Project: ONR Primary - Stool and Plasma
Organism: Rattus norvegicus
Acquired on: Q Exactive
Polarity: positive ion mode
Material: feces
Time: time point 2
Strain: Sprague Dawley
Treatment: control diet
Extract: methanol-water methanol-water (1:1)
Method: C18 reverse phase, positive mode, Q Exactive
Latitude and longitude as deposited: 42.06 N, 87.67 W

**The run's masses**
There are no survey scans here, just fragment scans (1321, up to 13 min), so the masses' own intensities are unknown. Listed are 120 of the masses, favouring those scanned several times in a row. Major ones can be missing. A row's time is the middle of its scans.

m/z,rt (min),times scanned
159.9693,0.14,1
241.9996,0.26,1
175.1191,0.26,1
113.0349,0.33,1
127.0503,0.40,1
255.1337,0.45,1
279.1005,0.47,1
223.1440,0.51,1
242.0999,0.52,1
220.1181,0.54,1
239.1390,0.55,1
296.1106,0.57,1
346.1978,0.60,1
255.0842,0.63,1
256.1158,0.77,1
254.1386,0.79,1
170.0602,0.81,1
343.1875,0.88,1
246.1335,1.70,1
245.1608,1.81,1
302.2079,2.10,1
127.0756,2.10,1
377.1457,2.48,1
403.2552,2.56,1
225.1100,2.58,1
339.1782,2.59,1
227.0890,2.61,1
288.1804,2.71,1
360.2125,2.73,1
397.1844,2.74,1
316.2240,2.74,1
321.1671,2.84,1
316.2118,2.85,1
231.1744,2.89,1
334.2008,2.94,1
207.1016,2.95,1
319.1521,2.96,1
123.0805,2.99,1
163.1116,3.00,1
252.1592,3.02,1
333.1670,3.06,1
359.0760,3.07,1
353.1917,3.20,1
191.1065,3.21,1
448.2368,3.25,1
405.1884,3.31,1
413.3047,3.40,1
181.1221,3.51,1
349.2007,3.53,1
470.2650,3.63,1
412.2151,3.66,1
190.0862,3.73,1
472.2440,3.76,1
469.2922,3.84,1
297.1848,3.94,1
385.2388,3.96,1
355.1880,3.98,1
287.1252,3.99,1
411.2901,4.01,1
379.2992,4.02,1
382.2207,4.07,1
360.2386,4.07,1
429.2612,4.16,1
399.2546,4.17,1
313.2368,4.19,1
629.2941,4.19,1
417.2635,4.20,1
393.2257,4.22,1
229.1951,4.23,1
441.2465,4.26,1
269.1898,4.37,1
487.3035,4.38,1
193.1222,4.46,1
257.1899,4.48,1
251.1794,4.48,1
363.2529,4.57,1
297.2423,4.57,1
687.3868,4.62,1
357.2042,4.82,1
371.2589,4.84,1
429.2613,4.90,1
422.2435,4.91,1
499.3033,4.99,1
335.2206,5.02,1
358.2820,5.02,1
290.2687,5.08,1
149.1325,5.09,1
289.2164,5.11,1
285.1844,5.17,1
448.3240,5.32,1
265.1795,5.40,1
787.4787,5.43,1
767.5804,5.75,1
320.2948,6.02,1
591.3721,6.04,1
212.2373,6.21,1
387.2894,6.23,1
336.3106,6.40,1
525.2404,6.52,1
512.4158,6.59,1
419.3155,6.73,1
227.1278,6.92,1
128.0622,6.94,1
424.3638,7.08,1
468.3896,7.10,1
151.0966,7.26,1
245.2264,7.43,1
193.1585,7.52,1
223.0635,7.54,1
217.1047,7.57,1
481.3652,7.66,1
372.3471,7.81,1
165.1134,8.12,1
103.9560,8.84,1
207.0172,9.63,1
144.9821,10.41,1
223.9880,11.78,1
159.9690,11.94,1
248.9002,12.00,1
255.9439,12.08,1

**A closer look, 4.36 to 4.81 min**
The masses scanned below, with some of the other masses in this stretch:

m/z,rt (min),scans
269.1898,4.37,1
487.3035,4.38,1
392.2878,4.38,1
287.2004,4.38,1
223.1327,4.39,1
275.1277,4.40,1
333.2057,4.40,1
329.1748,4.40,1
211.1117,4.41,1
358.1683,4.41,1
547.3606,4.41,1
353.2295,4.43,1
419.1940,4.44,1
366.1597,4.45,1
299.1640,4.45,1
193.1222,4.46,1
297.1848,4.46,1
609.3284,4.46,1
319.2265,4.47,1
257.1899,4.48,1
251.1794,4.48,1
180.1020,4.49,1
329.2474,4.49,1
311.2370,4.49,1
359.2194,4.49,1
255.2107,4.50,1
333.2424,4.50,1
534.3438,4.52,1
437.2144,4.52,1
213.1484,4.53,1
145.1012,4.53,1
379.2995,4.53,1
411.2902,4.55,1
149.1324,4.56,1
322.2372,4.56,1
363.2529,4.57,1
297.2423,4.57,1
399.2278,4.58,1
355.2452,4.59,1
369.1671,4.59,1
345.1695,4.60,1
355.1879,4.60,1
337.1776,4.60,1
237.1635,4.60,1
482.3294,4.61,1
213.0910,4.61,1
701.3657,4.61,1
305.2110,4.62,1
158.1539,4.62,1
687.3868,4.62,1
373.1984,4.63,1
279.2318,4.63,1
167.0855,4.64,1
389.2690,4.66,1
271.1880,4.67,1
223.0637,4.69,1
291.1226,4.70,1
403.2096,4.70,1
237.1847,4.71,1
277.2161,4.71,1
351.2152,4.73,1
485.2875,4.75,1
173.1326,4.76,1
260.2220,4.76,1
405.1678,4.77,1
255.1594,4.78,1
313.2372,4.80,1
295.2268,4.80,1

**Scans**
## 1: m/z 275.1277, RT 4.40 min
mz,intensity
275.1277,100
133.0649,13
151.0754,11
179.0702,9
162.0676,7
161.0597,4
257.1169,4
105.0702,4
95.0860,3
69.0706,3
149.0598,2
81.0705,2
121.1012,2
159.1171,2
Ion formula C16H19O4+; adduct and structure open.
Annotated peaks:
  69.0706 C5H9+
  81.0705 C6H9+
  95.0860 C7H11+
  105.0702 C8H9+
  121.1012 C9H13+
  133.0649 C9H9O+
  149.0598 C9H9O2+
  151.0754 C9H11O2+
  159.1171 C12H15+
  161.0597 C10H9O2+
  162.0676 C10H10O2+•
  179.0702 C10H11O3+
  257.1169 C16H17O3+
  275.1277 C16H19O4+ precursor

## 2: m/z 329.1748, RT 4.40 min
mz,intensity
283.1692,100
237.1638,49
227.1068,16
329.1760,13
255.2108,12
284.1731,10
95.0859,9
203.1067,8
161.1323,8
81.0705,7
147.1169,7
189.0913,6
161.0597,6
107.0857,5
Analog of Gibberellin A12 (C=C1CC23CC1CCC2C1(C)CCCC(C)(C(=O)O)C1C3C(=O)O); mass difference -4.0313, -H4. So [M+H]+ of C20H24O4. The scaffold is a hypothesis.
Annotated peaks:
  81.0705 C6H9+
  95.0859 C7H11+
  107.0857 C8H11+
  147.1169 C11H15+
  161.1323 C12H17+
  189.0913 C12H13O2+
  227.1068 C15H15O2+
  237.1638 C18H21+
  283.1692 C19H23O2+
  329.1760 C20H25O4+ precursor

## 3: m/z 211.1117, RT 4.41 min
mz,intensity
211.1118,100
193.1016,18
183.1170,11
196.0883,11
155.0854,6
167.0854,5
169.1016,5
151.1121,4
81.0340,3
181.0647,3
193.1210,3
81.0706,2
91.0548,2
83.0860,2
Ion formula C15H15O+; adduct and structure open.
Annotated peaks:
  81.0340 C5H5O+
  81.0706 C6H9+
  91.0548 C7H7+
  155.0854 C12H11+
  167.0854 C13H11+
  169.1016 C13H13+
  181.0647 C13H9O+
  183.1170 C14H15+
  193.1016 C15H13+
  196.0883 C14H12O+•
  211.1118 C15H15O+ precursor

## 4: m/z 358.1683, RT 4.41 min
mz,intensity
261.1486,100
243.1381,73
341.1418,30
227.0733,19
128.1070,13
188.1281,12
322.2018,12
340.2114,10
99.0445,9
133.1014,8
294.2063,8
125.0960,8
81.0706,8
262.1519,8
Likely formula C17H24O5S ([M+NH4]+, ion C17H28NO5S+).
Annotated peaks:
  81.0706 C6H9+
  99.0445 C5H7O2+
  125.0960 C8H13O+
  133.1014 C10H13+
  188.1281 C9H18NO3+
  227.0733 C11H15O3S+
  243.1381 C16H19O2+
  261.1486 C16H21O3+
  294.2063 C17H28NO3+
  341.1418 C17H25O5S+

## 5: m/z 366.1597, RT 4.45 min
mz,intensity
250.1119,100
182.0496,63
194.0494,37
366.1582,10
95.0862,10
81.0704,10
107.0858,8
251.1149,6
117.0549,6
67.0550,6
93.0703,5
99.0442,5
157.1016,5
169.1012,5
Likely formula C16H23N5O3S ([M+H]+, ion C16H24N5O3S+).
Ranked candidates for C16H23N5O3S [M+H]+:
  CSc1nc(NCC=C(C)C)c2ncn(C3CC(O)C(CO)O3)c2n1 (in silico): 19%
  none of these: 81%
Annotated peaks:
  67.0550 C5H7+
  81.0704 C6H9+
  93.0703 C7H9+
  95.0862 C7H11+
  99.0442 C5H7O2+
  107.0858 C8H11+
  117.0549 C5H9O3+
  157.1016 C12H13+
  169.1012 C13H13+
  182.0496 C6H8N5S+
  194.0494 C7H8N5S+
  250.1119 C11H16N5S+
  366.1582 C16H24N5O3S+ precursor

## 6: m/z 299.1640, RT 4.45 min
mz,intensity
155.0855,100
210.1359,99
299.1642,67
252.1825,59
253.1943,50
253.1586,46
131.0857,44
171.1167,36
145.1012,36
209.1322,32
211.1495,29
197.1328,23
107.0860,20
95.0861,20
Ion formula C19H23O3+; adduct and structure open.
Ranked candidates for C19H22O3 [M+H]+:
  CC(=O)c1ccc2c(c1)C1C(=O)OCC3(C)CCCC2(C)C13: 7%
  CC(C)c1ccc2c(c1)C(=O)CC1C3(C)CCCC21OC3=O: 4%
  none of these: 89%
Annotated peaks:
  95.0861 C7H11+
  107.0860 C8H11+
  131.0857 C10H11+
  145.1012 C11H13+
  155.0855 C12H11+
  171.1167 C13H15+
  197.1328 C15H17+
  209.1322 C16H17+
  211.1495 C16H19+
  253.1586 C18H21O+
  299.1642 C19H23O3+ precursor

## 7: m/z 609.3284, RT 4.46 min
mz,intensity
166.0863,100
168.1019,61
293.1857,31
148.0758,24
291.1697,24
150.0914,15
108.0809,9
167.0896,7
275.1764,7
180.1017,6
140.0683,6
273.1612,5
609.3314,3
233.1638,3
Ion formula C33H45N4O7+; adduct and structure open.
Annotated peaks:
  108.0809 C7H10N+
  148.0758 C9H10NO+
  150.0914 C9H12NO+
  166.0863 C9H12NO2+
  168.1019 C9H14NO2+
  180.1017 C10H14NO2+
  273.1612 C16H21N2O2+
  275.1764 C16H23N2O2+
  293.1857 C16H25N2O3+
  609.3314 C33H45N4O7+ precursor

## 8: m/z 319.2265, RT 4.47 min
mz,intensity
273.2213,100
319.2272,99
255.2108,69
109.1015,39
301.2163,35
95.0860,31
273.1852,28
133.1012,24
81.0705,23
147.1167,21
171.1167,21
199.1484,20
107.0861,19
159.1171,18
Ion formula C20H31O3+; adduct and structure open. Class: Prenol lipids.
Annotated peaks:
  81.0705 C6H9+
  95.0860 C7H11+
  107.0861 C8H11+
  109.1015 C8H13+
  133.1012 C10H13+
  147.1167 C11H15+
  159.1171 C12H15+
  171.1167 C13H15+
  199.1484 C15H19+
  255.2108 C19H27+
  273.1852 C18H25O2+
  273.2213 C19H29O+
  301.2163 C20H29O2+
  319.2272 C20H31O3+ precursor

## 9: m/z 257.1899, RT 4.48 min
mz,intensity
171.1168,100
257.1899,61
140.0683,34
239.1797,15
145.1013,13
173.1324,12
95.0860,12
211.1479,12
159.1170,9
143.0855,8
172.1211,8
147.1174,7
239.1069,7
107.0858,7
Ion formula C18H25O+; adduct and structure open.
Annotated peaks:
  95.0860 C7H11+
  107.0858 C8H11+
  143.0855 C11H11+
  145.1013 C11H13+
  147.1174 C11H15+
  159.1170 C12H15+
  171.1168 C13H15+
  173.1324 C13H17+
  211.1479 C16H19+
  239.1797 C18H23+
  257.1899 C18H25O+ precursor

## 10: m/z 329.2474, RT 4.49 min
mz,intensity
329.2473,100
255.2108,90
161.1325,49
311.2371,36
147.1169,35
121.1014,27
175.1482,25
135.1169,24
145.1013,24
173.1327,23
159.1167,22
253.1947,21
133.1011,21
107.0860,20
Ion formula C22H33O2+; adduct and structure open.
Annotated peaks:
  107.0860 C8H11+
  121.1014 C9H13+
  133.1011 C10H13+
  135.1169 C10H15+
  145.1013 C11H13+
  147.1169 C11H15+
  159.1167 C12H15+
  161.1325 C12H17+
  173.1327 C13H17+
  175.1482 C13H19+
  255.2108 C19H27+
  311.2371 C22H31O+
  329.2473 C22H33O2+ precursor

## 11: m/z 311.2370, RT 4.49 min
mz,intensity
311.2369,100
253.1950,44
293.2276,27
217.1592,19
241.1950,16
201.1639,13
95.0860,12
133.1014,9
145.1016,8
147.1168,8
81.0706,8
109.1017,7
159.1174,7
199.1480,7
Ion formula C22H31O+; adduct and structure open.
Annotated peaks:
  81.0706 C6H9+
  95.0860 C7H11+
  109.1017 C8H13+
  133.1014 C10H13+
  145.1016 C11H13+
  147.1168 C11H15+
  159.1174 C12H15+
  199.1480 C15H19+
  201.1639 C15H21+
  217.1592 C15H21O+
  241.1950 C18H25+
  253.1950 C19H25+
  293.2276 C22H29+
  311.2369 C22H31O+ precursor

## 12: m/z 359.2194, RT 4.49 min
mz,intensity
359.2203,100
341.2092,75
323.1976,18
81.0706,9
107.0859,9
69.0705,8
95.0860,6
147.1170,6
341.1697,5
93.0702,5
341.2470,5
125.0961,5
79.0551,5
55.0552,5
Likely formula C20H32O4 ([M+Na]+, ion C20H32NaO4+).
Ranked candidates for C20H32O4 [M+Na]+:
  Prostaglandin A1, CCCCCC(O)C=CC1C=CC(=O)C1CCCCCCC(=O)O: 36%
  CC(C)=CCCC(=CCCC(C)=CCCC(=CCO)CO)C(=O)O: 4%
  none of these: 60%
Annotated peaks:
  55.0552 C4H7+
  69.0705 C5H9+
  79.0551 C6H7+
  81.0706 C6H9+
  93.0702 C7H9+
  95.0860 C7H11+
  107.0859 C8H11+
  125.0961 C8H13O+
  147.1170 C11H15+
  341.2092 C20H30NaO3+
  359.2203 C20H32NaO4+ precursor

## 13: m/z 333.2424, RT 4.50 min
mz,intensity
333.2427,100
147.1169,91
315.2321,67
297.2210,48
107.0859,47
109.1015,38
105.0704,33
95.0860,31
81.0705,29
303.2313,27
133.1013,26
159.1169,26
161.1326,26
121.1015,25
Likely formula C21H32O3 ([M+H]+, ion C21H33O3+).
Ranked candidates for C21H32O3 [M+H]+:
  Alfaxalone, CC(=O)C1CCC2C3CCC4CC(O)CCC4(C)C3C(=O)CC12C: 24%
  CC(=O)C1CCC2C3CCC4CCC(O)CC4(C)C3C(=O)CC12C: 6%
  CC(=O)C1CCC2C3CCC4CCCC(O)C4(C)C3C(=O)CC12C: 5%
  CC(=O)C1CCC2C3CCC4CC(O)C(=O)CC4(C)C3CCC12C: 5%
  CC(=O)C1CCC2(C)C(CCC3C4CCC(=O)OC4(C)CCC32)C1 (in silico): 3%
  none of these: 57%
Annotated peaks:
  81.0705 C6H9+
  95.0860 C7H11+
  105.0704 C8H9+
  107.0859 C8H11+
  109.1015 C8H13+
  121.1015 C9H13+
  133.1013 C10H13+
  147.1169 C11H15+
  159.1169 C12H15+
  161.1326 C12H17+
  315.2321 C21H31O2+
  333.2427 C21H33O3+ precursor

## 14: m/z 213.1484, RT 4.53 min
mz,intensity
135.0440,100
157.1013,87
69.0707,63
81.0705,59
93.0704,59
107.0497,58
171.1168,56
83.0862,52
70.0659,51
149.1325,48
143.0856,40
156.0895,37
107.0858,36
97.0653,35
Losses from the precursor: CH2O2 + H2O to 149.1325. By mass alone: 149.1325 C11H17+, 107.0858 C8H11+, 97.0653 C6H9O+, 93.0704 C7H9+, 83.0862 C6H11+, 81.0705 C6H9+.

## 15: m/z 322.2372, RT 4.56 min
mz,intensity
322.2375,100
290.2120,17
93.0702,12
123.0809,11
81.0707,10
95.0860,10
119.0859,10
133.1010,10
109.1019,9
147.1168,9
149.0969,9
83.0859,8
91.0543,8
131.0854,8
Ion formula C19H32NO3+; adduct and structure open.
Annotated peaks:
  81.0707 C6H9+
  83.0859 C6H11+
  91.0543 C7H7+
  93.0702 C7H9+
  95.0860 C7H11+
  109.1019 C8H13+
  119.0859 C9H11+
  123.0809 C8H11O+
  131.0854 C10H11+
  133.1010 C10H13+
  147.1168 C11H15+
  149.0969 C10H13O+
  290.2120 C18H28NO2+
  322.2375 C19H32NO3+ precursor

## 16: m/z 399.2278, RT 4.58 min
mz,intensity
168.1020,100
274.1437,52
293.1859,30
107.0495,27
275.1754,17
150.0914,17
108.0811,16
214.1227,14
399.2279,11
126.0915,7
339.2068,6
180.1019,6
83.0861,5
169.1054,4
Likely formula C23H30N2O4 ([M+H]+, ion C23H31N2O4+).
Annotated peaks:
  83.0861 C6H11+
  107.0495 C7H7O+
  108.0811 C7H10N+
  126.0915 C7H12NO+
  150.0914 C9H12NO+
  168.1020 C9H14NO2+
  180.1019 C10H14NO2+
  214.1227 C14H16NO+
  274.1437 C16H20NO3+
  275.1754 C16H23N2O2+
  293.1859 C16H25N2O3+
  339.2068 C21H27N2O2+
  399.2279 C23H31N2O4+ precursor

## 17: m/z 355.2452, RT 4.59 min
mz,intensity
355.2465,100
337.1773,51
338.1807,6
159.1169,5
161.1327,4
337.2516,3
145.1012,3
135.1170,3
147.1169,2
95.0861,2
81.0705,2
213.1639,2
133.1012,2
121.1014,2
By mass alone: 161.1327 C12H17+, 159.1169 C12H15+, 145.1012 C11H13+, 135.1170 C10H15+.

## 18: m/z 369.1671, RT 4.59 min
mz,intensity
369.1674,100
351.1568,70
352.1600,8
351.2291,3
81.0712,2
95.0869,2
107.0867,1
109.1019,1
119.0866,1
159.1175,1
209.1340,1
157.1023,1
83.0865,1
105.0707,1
Likely formula C20H26O5 ([M+Na]+, ion C20H26NaO5+).
Annotated peaks:
  351.1568 C20H24NaO4+
  369.1674 C20H26NaO5+ precursor

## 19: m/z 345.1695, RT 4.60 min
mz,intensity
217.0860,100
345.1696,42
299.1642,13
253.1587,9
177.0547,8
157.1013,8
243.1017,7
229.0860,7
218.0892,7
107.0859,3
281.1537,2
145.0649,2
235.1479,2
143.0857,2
Ion formula C20H25O5+; adduct and structure open. Class: Prenol lipids.
Annotated peaks:
  157.1013 C12H13+
  177.0547 C10H9O3+
  217.0860 C13H13O3+
  229.0860 C14H13O3+
  243.1017 C15H15O3+
  253.1587 C18H21O+
  299.1642 C19H23O3+
  345.1696 C20H25O5+ precursor

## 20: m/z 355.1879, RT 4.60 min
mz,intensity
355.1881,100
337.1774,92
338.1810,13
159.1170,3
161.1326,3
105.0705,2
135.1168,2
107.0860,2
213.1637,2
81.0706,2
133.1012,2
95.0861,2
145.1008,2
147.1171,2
Ion formula C20H28NaO4+; adduct and structure open.
Annotated peaks:
  337.1774 C20H26NaO3+
  355.1881 C20H28NaO4+ precursor

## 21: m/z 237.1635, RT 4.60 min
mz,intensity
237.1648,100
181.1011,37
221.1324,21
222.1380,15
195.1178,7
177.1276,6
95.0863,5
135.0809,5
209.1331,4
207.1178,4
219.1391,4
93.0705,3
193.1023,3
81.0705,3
Ion formula C18H21+; adduct and structure open.
Annotated peaks:
  81.0705 C6H9+
  93.0705 C7H9+
  95.0863 C7H11+
  181.1011 C14H13+
  193.1023 C15H13+
  195.1178 C15H15+
  207.1178 C16H15+
  209.1331 C16H17+
  221.1324 C17H17+
  237.1648 C18H21+ precursor

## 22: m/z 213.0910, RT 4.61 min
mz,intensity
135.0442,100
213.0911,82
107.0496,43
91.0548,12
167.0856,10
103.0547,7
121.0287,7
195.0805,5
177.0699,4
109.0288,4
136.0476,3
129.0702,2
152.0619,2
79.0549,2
Ion formula C14H13O2+; adduct and structure open.
Annotated peaks:
  91.0548 C7H7+
  103.0547 C8H7+
  107.0496 C7H7O+
  121.0287 C7H5O2+
  135.0442 C8H7O2+
  167.0856 C13H11+
  195.0805 C14H11O+
  213.0911 C14H13O2+ precursor

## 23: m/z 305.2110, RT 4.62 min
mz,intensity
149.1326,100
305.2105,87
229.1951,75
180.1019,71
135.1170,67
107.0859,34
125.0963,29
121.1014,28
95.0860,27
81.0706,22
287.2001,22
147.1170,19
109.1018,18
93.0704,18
Ion formula C19H29O3+; adduct and structure open.
Annotated peaks:
  81.0706 C6H9+
  93.0704 C7H9+
  95.0860 C7H11+
  107.0859 C8H11+
  109.1018 C8H13+
  121.1014 C9H13+
  125.0963 C8H13O+
  135.1170 C10H15+
  147.1170 C11H15+
  149.1326 C11H17+
  229.1951 C17H25+
  305.2105 C19H29O3+ precursor

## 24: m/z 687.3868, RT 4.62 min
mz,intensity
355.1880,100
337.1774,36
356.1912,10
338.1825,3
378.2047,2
Ion formula C40H56NaO8+; adduct and structure open.
Annotated peaks:
  337.1774 C20H26NaO3+
  355.1880 C20H28NaO4+

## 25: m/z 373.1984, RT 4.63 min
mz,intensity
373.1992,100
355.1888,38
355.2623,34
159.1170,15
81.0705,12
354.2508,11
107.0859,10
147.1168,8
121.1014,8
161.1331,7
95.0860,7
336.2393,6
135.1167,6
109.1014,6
Likely formula C20H30O5 ([M+Na]+, ion C20H30NaO5+).
Annotated peaks:
  81.0705 C6H9+
  95.0860 C7H11+
  107.0859 C8H11+
  109.1014 C8H13+
  121.1014 C9H13+
  135.1167 C10H15+
  147.1168 C11H15+
  159.1170 C12H15+
  161.1331 C12H17+
  355.1888 C20H28NaO4+
  373.1992 C20H30NaO5+ precursor

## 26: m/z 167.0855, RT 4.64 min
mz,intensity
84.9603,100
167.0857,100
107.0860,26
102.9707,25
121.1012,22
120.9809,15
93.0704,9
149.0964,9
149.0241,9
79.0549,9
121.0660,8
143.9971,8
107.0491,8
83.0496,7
Ion formula probably C13H11+. A better scan would help confirm this.

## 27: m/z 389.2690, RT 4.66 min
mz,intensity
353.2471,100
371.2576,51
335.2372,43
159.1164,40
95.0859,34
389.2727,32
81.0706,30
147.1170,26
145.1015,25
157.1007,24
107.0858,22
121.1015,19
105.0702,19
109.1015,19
Ion formula C24H37O4+; adduct and structure open.
Annotated peaks:
  81.0706 C6H9+
  95.0859 C7H11+
  105.0702 C8H9+
  107.0858 C8H11+
  109.1015 C8H13+
  121.1015 C9H13+
  145.1015 C11H13+
  147.1170 C11H15+
  157.1007 C12H13+
  159.1164 C12H15+
  335.2372 C24H31O+
  389.2727 C24H37O4+ precursor

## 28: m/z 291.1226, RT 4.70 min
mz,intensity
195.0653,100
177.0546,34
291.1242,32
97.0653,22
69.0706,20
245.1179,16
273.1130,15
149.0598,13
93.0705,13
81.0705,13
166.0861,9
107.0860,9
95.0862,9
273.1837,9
Likely formula C16H18O5 ([M+H]+, ion C16H19O5+).
Annotated peaks:
  69.0706 C5H9+
  81.0705 C6H9+
  93.0705 C7H9+
  95.0862 C7H11+
  97.0653 C6H9O+
  107.0860 C8H11+
  149.0598 C9H9O2+
  177.0546 C10H9O3+
  195.0653 C10H11O4+
  245.1179 C15H17O3+
  273.1130 C16H17O4+
  291.1242 C16H19O5+ precursor

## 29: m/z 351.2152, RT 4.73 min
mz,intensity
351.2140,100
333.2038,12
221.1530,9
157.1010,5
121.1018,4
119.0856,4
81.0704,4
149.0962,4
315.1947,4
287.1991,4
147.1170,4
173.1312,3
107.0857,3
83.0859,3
Losses from the precursor: 2 H2O to 315.1947, CH2O2 + H2O to 287.1991. By mass alone: 149.0962 C10H13O+, 147.1170 C11H15+, 121.1018 C9H13+, 119.0856 C9H11+, 107.0857 C8H11+, 83.0859 C6H11+, 81.0704 C6H9+.

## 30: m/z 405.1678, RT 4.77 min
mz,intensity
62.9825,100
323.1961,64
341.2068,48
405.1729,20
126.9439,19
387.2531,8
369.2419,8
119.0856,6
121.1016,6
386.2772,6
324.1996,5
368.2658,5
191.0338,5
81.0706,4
By mass alone: 121.1016 C9H13+, 119.0856 C9H11+.

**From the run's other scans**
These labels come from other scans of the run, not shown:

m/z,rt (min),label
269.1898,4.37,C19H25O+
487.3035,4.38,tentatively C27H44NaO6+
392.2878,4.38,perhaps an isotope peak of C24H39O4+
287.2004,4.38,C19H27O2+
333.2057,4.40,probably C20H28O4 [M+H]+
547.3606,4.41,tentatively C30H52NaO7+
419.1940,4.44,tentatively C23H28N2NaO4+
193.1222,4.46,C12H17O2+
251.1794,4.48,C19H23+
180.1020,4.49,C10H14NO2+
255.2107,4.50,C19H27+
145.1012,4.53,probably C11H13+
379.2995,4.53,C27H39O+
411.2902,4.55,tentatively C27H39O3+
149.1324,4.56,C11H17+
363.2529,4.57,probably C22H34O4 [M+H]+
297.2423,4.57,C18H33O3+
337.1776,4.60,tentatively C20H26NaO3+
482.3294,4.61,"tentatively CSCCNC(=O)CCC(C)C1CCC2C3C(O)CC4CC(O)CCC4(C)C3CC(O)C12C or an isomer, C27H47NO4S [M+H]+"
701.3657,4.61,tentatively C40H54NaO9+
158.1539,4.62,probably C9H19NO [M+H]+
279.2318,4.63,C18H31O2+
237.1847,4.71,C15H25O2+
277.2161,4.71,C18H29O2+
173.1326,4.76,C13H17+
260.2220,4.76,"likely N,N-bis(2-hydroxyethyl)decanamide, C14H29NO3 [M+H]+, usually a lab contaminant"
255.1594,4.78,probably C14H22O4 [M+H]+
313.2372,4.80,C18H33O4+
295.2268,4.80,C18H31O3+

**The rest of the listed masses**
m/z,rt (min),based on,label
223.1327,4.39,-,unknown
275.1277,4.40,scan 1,C16H19O4+
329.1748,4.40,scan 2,probably C20H24O4 [M+H]+
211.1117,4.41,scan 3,C15H15O+
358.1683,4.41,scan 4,probably C17H24O5S [M+NH4]+
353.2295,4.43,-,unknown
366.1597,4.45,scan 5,probably C16H23N5O3S [M+H]+
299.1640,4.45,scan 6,C19H23O3+
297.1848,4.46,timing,probably [M+H-2H2O]+ of the molecule that gives 333.2057 (C20H28O4)
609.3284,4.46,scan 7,C33H45N4O7+
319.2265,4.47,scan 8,C20H31O3+
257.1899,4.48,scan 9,C18H25O+
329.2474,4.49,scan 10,C22H33O2+
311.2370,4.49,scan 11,C22H31O+
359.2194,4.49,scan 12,probably C20H32O4 [M+Na]+
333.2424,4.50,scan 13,probably C21H32O3 [M+H]+
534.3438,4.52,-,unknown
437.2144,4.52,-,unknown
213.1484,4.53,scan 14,unknown
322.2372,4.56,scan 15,C19H32NO3+
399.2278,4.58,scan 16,probably C23H30N2O4 [M+H]+
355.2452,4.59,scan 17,unknown
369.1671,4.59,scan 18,probably C20H26O5 [M+Na]+
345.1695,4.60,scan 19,C20H25O5+
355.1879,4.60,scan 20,C20H28NaO4+
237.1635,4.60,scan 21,C18H21+
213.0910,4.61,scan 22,C14H13O2+
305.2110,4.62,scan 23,C19H29O3+
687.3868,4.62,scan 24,C40H56NaO8+
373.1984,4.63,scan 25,probably C20H30O5 [M+Na]+
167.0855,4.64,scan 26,tentatively C13H11+
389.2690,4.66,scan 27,C24H37O4+
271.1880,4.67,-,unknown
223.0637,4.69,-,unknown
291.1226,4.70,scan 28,probably C16H18O5 [M+H]+
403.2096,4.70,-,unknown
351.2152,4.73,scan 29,unknown
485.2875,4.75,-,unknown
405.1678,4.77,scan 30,unknown

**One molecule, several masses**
- At 4.40 min, 2 masses probably come from one molecule, C20H28O4: 333.2057 [M+H]+ and 297.1848 [M+H-2H2O]+.